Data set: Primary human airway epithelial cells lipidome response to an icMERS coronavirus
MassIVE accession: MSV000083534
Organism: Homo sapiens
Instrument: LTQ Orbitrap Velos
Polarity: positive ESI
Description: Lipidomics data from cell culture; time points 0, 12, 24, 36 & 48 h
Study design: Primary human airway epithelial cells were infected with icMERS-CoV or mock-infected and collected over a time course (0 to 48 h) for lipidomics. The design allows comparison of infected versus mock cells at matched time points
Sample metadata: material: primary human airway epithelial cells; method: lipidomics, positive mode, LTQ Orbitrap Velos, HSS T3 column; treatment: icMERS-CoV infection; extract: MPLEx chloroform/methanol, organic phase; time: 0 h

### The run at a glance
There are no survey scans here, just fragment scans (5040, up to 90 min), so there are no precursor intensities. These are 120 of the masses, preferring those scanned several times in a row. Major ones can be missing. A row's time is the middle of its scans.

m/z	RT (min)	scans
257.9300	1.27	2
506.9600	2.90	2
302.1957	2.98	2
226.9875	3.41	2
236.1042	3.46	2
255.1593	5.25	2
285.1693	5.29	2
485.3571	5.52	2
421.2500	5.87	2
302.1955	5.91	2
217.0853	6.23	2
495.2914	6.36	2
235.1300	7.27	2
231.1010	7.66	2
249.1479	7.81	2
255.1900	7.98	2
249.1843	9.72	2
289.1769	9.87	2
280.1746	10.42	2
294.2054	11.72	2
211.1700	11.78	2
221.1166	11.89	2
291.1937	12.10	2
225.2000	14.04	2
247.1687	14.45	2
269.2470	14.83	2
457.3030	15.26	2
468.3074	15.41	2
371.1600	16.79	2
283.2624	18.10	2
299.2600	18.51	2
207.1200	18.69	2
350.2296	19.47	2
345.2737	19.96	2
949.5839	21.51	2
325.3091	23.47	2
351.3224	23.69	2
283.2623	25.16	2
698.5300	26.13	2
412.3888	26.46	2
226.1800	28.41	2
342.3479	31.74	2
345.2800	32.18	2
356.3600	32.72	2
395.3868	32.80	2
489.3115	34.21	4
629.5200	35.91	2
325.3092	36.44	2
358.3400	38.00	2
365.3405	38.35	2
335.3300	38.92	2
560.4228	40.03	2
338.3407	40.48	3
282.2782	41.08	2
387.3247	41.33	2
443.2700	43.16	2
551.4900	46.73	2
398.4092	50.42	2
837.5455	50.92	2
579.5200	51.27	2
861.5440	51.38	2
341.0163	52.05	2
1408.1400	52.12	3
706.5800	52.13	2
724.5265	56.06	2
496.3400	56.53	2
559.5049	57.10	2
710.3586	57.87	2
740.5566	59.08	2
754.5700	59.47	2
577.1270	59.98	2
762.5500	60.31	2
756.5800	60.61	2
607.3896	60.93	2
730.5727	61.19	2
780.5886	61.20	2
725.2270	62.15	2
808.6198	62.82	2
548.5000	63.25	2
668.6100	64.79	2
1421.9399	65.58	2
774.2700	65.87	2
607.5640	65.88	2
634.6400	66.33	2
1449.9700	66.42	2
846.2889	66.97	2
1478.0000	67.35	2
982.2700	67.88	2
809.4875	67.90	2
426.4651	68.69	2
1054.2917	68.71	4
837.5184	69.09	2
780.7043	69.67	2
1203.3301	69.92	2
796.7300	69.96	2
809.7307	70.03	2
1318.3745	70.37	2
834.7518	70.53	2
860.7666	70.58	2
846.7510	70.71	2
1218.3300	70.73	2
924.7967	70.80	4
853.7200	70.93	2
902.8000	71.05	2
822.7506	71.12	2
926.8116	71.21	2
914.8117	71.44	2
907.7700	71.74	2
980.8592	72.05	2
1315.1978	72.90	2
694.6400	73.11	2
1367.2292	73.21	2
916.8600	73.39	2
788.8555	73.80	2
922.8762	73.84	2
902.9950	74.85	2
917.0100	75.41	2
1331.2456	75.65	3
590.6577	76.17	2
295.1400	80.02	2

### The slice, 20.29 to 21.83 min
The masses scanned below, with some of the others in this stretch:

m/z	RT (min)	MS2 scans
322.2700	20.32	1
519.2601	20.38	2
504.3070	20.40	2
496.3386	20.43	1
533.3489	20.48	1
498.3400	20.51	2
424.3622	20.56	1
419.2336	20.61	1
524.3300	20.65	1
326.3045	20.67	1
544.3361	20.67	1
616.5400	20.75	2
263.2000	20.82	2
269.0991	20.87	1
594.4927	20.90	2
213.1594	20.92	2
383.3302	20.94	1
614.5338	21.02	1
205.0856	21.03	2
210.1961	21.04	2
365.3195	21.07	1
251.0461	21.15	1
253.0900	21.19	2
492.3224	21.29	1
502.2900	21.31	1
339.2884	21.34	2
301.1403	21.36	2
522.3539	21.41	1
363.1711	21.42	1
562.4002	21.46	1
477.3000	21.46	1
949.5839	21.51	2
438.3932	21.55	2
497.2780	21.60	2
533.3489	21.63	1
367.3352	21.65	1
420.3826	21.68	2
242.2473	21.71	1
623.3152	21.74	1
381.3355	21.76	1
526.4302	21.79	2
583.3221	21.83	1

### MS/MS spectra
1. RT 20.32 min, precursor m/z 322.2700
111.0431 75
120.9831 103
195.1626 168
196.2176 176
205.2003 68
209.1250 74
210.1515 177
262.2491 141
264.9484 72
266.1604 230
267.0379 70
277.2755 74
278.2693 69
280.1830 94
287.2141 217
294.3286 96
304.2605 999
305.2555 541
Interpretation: Losses from the precursor: H2O to 304.2605, C2H4O2 to 262.2491. Formula: undetermined. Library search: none.

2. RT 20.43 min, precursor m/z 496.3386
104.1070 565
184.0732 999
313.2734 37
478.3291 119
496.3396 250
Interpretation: Fragments are those of a lysophosphatidylcholine. Mass fits LPC 16:0, C24H50NO7P, as [M+H]+.
Peak formulas, by exact mass:
m/z 104.1070 C5H14NO+
m/z 184.0732 C5H15NO4P+
m/z 478.3291 C24H49NO6P+ (loss of H2O)
m/z 496.3396 C24H51NO7P+ precursor

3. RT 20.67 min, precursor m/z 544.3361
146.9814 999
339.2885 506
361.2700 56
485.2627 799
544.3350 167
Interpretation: Ion C26H52NNaO7P+, likely [M+Na]+ of C26H52NO7P; structure open. Likely class: Glycerophospholipids.
Peak formulas, by exact mass:
m/z 146.9814 C2H5NaO4P+
m/z 339.2885 C21H39O3+
m/z 361.2700 C21H38NaO3+
m/z 485.2627 C23H43NaO7P+ (loss of C3H9N)
m/z 544.3350 C26H52NNaO7P+ precursor

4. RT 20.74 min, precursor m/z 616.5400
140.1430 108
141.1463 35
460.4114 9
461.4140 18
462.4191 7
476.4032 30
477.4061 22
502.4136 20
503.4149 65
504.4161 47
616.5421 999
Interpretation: Reads as inorganic or metal-containing ion. This scan alone may not settle the call.

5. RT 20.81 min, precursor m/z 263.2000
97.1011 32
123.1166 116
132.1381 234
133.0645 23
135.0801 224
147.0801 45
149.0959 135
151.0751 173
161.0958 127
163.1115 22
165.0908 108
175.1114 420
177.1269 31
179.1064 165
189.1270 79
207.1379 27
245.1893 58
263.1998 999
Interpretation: Ion formula C17H27O2+; adduct and structure open.
Peak formulas, by exact mass:
m/z 97.1011 C7H13+
m/z 123.1166 C9H15+
m/z 133.0645 C9H9O+
m/z 135.0801 C9H11O+
m/z 147.0801 C10H11O+
m/z 149.0959 C10H13O+
m/z 151.0751 C9H11O2+
m/z 161.0958 C11H13O+
m/z 163.1115 C11H15O+
m/z 165.0908 C10H13O2+ (loss of C7H14)
m/z 175.1114 C12H15O+ (loss of C5H12O)
m/z 177.1269 C12H17O+ (loss of C5H10O)
m/z 179.1064 C11H15O2+ (loss of C6H12)
m/z 189.1270 C13H17O+ (loss of C4H10O)
m/z 207.1379 C13H19O2+ (loss of C4H8)
m/z 245.1893 C17H25O+ (loss of H2O)
m/z 263.1998 C17H27O2+ precursor

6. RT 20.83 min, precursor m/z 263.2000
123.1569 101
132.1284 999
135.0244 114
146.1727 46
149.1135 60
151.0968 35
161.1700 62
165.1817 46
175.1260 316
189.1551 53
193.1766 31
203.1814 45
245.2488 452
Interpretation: Ion formula C17H27O2+; adduct and structure open. This scan alone may not settle the call. Much of the strong signal is not assigned to this ion.

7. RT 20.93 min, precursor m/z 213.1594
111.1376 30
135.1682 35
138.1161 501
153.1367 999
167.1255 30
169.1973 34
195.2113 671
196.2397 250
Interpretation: Ion formula C11H21N2O2+; adduct and structure open. This scan alone may not settle the call. Much of the strong signal is not assigned to this ion.

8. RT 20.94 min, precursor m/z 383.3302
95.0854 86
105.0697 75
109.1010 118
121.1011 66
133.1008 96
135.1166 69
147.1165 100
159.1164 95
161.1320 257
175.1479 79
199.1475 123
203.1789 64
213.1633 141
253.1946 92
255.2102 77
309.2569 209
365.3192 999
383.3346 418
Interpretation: Ion formula C27H43O+; adduct and structure open. Likely class: Steroids and steroid derivatives.
Peak formulas, by exact mass:
m/z 95.0854 C7H11+
m/z 105.0697 C8H9+
m/z 109.1010 C8H13+
m/z 121.1011 C9H13+
m/z 133.1008 C10H13+
m/z 135.1166 C10H15+
m/z 147.1165 C11H15+
m/z 159.1164 C12H15+
m/z 161.1320 C12H17+
m/z 175.1479 C13H19+
m/z 199.1475 C15H19+
m/z 203.1789 C15H23+
m/z 213.1633 C16H21+
m/z 253.1946 C19H25+
m/z 255.2102 C19H27+
m/z 309.2569 C23H33+ (loss of C4H10O)
m/z 365.3192 C27H41+ (loss of H2O)
m/z 383.3346 C27H43O+ precursor

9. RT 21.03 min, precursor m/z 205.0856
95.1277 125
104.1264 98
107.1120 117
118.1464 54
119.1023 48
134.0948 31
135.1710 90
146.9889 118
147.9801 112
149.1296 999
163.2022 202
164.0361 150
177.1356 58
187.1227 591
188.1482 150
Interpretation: Best ion formula, uncertain: C12H13O3+. This scan alone may not settle the call. Much of the strong signal is not assigned to this ion.

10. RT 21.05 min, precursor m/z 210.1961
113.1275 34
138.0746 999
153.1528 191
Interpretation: Ion formula C12H24N3+; adduct and structure open. This scan alone may not settle the call. Much of the strong signal is not assigned to this ion.

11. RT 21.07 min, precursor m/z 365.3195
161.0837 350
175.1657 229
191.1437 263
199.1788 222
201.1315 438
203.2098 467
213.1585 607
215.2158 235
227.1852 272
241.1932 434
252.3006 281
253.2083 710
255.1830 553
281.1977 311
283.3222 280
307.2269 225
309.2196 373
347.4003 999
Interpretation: Formula: undetermined. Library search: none.

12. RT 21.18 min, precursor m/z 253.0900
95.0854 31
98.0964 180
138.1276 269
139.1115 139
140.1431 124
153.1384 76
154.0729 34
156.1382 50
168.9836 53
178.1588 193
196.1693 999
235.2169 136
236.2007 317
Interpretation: By mass alone: 139.1115 C9H15O+. Formula: undetermined. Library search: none.

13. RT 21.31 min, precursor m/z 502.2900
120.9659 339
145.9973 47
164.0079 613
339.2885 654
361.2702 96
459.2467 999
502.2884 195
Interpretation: C23H46NO7P, [M+Na]+: LPE 18:1 or an isomer (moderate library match). The chain is known only by its carbons and double bonds. (lysophosphatidylethanolamine).
Peak formulas, by exact mass:
m/z 145.9973 C2H6NNaO3P+
m/z 164.0079 C2H8NNaO4P+
m/z 339.2885 C21H39O3+
m/z 361.2702 C21H38NaO3+
m/z 459.2467 C21H41NaO7P+ (loss of C2H5N)
m/z 502.2884 C23H46NNaO7P+ precursor

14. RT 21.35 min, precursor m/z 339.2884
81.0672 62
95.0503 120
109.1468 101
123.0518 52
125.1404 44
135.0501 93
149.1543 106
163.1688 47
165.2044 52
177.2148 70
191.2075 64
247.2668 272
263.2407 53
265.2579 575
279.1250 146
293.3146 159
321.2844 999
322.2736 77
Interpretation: Ion formula C21H39O3+; adduct and structure open. This scan alone may not settle the call. Much of the strong signal is not assigned to this ion.

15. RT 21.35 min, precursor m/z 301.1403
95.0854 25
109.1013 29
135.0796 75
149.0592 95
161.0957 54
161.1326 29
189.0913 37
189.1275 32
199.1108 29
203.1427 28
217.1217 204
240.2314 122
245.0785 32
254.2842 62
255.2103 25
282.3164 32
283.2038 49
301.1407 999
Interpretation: Best ion formula, uncertain: C16H22NaO4+. This scan alone may not settle the call.
Peak formulas, by exact mass:
m/z 95.0854 C7H11+
m/z 109.1013 C8H13+
m/z 135.0796 C9H11O+
m/z 149.0592 C9H9O2+
m/z 161.0957 C11H13O+
m/z 161.1326 C12H17+
m/z 189.0913 C12H13O2+
m/z 189.1275 C13H17O+
m/z 199.1108 C14H15O+
m/z 203.1427 C14H19O+ (loss of C2H3NaO3)
m/z 217.1217 C14H17O2+ (loss of C2H5NaO2)
m/z 245.0785 C12H14NaO4+ (loss of C4H8)
m/z 301.1407 C16H22NaO4+ precursor

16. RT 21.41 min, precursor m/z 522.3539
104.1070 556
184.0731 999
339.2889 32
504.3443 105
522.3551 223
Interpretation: lysophosphatidylcholine; LPC 18:1; C26H52NO7P; [M+H]+.
Peak formulas, by exact mass:
m/z 104.1070 C5H14NO+
m/z 184.0731 C5H15NO4P+
m/z 504.3443 C26H51NO6P+ (loss of H2O)
m/z 522.3551 C26H53NO7P+ precursor

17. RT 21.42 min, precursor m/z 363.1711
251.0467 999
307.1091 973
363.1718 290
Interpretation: Ion C20H28O4P+, likely [M+H]+ of C20H27O4P; structure open. Likely class: Organic phosphoric acids and derivatives.
Peak formulas, by exact mass:
m/z 251.0467 C12H12O4P+
m/z 307.1091 C16H20O4P+ (loss of C4H8)
m/z 363.1718 C20H28O4P+ precursor
Chance of each structure for C20H27O4P [M+H]+:
bis(4-tert-butylphenyl) hydrogen phosphate, CC(C)(C)c1ccc(OP(=O)(O)Oc2ccc(C(C)(C)C)cc2)cc1 0.28
bis(2-tert-butylphenyl) hydrogen phosphate, CC(C)(C)c1ccccc1OP(=O)(O)Oc1ccccc1C(C)(C)C 0.08
something else 0.64

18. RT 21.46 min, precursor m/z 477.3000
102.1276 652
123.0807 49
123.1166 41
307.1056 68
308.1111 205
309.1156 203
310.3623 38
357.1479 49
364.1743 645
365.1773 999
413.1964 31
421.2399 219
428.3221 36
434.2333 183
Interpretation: Losses from the precursor: C4H8 to 421.2399. By mass alone: 102.1276 C6H16N+. Formula: undetermined. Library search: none.

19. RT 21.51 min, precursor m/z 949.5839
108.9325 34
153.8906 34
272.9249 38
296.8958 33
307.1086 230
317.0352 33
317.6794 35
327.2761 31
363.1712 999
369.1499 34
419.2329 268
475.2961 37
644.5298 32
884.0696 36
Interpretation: Best ion formula, uncertain: C56H87O8P2+.
Peak formulas, by exact mass:
m/z 307.1086 C16H20O4P+
m/z 363.1712 C20H28O4P+

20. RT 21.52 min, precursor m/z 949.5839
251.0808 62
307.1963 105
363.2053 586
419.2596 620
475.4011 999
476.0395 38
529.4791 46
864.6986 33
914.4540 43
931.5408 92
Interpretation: Best ion formula, uncertain: C56H87O8P2+. This scan alone may not settle the call.

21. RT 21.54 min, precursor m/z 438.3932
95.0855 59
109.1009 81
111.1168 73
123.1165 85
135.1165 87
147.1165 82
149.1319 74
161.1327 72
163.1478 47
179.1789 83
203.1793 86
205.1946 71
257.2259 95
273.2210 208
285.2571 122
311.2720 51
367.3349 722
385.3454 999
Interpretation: Ion C27H52NO3+, likely [M+NH4]+ of C27H48O3; structure open. Likely class: Steroids and steroid derivatives.
Peak formulas, by exact mass:
m/z 95.0855 C7H11+
m/z 109.1009 C8H13+
m/z 111.1168 C8H15+
m/z 123.1165 C9H15+
m/z 135.1165 C10H15+
m/z 147.1165 C11H15+
m/z 149.1319 C11H17+
m/z 161.1327 C12H17+
m/z 163.1478 C12H19+
m/z 179.1789 C13H23+
m/z 203.1793 C15H23+
m/z 205.1946 C15H25+
m/z 367.3349 C27H43+
m/z 385.3454 C27H45O+ (loss of 2 H2O + NH3)
Chance of each structure for C27H48O3 [M+NH4]+:
Cholestane-3,5,6-triol, CC(C)CCCC(C)C1CCC2C3CC(O)C4(O)CC(O)CCC4(C)C3CCC12C 0.07
5beta-Cholestane-3beta,7alpha,25-triol, CC(CCCC(C)(C)O)C1CCC2C3C(O)CC4CC(O)CCC4(C)C3CCC12C 0.04
5beta-cholestane-3alpha,7alpha,12alpha-triol, CC(C)CCCC(C)C1CCC2C3C(O)CC4CC(O)CCC4(C)C3CC(O)C12C 0.04
something else 0.85

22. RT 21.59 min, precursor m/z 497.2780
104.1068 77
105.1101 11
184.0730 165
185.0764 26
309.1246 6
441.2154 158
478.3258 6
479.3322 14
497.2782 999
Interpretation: Losses from the precursor: C4H8 to 441.2154. By mass alone: 104.1068 C5H14NO+. Formula: undetermined. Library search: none.

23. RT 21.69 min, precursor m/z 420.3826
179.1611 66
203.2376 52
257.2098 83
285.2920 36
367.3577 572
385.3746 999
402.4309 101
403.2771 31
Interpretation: Best ion formula, uncertain: C27H50NO2+. This scan alone may not settle the call. Much of the strong signal is not assigned to this ion.

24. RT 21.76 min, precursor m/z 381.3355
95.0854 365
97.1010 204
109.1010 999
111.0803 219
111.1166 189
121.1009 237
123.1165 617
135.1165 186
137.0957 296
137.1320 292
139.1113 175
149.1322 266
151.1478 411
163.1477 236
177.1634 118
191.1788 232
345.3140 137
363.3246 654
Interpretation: Ion C24H45O3+, likely [M+H]+ of C24H44O3; structure open.
Peak formulas, by exact mass:
m/z 95.0854 C7H11+
m/z 97.1010 C7H13+
m/z 109.1010 C8H13+
m/z 111.0803 C7H11O+
m/z 111.1166 C8H15+
m/z 121.1009 C9H13+
m/z 123.1165 C9H15+
m/z 135.1165 C10H15+
m/z 137.0957 C9H13O+
m/z 137.1320 C10H17+
m/z 139.1113 C9H15O+
m/z 149.1322 C11H17+
m/z 151.1478 C11H19+
m/z 163.1477 C12H19+
m/z 177.1634 C13H21+
m/z 191.1788 C14H23+
m/z 345.3140 C24H41O+ (loss of 2 H2O)
m/z 363.3246 C24H43O2+ (loss of H2O)

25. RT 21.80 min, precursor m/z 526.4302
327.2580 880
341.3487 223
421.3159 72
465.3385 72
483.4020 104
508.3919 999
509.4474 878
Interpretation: Ion formula C27H60NO8+; adduct and structure open. This scan alone may not settle the call. Much of the strong signal is not assigned to this ion.

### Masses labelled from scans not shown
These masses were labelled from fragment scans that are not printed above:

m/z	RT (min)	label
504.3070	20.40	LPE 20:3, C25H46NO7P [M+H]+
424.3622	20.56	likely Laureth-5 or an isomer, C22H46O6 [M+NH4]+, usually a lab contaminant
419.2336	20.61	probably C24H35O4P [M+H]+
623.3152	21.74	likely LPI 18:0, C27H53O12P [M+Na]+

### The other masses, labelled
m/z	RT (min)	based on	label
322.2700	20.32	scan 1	unknown
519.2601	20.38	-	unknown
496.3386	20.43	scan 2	LPC 16:0, C24H50NO7P [M+H]+
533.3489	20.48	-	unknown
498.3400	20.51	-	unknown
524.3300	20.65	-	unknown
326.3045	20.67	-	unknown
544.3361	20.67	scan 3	probably C26H52NO7P [M+Na]+
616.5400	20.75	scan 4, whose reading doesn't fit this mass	unknown
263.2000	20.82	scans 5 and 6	C17H27O2+
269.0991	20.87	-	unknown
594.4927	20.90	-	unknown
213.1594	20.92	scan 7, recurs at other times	probably C11H21N2O2+ (the spectrum may be mixed) (perhaps background, or a peak's tail)
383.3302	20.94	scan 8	C27H43O+
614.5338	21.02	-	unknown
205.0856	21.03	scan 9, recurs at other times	tentatively C12H13O3+ (the spectrum may be mixed) (perhaps background, or a peak's tail)
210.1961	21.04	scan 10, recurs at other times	probably C12H24N3+ (the spectrum may be mixed) (perhaps background, or a peak's tail)
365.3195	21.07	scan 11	unknown
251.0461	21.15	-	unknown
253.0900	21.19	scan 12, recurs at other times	unknown (perhaps background, or a peak's tail)
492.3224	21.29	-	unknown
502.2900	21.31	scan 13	tentatively LPE 18:1 or an isomer, C23H46NO7P [M+Na]+
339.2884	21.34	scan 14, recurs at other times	probably C21H39O3+ (the spectrum may be mixed) (perhaps background, or a peak's tail)
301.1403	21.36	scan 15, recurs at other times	tentatively C16H22NaO4+ (perhaps background, or a peak's tail)
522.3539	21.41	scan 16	LPC 18:1, C26H52NO7P [M+H]+
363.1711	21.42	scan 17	probably C20H27O4P [M+H]+
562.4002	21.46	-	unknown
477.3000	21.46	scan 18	unknown
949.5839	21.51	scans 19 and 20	tentatively C56H87O8P2+
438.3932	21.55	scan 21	probably C27H48O3 [M+NH4]+
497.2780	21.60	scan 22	unknown
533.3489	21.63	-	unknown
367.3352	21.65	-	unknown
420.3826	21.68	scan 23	tentatively C27H50NO2+ (the spectrum may be mixed)
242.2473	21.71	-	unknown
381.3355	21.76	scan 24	probably C24H44O3 [M+H]+
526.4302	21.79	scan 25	probably C27H60NO8+ (the spectrum may be mixed)
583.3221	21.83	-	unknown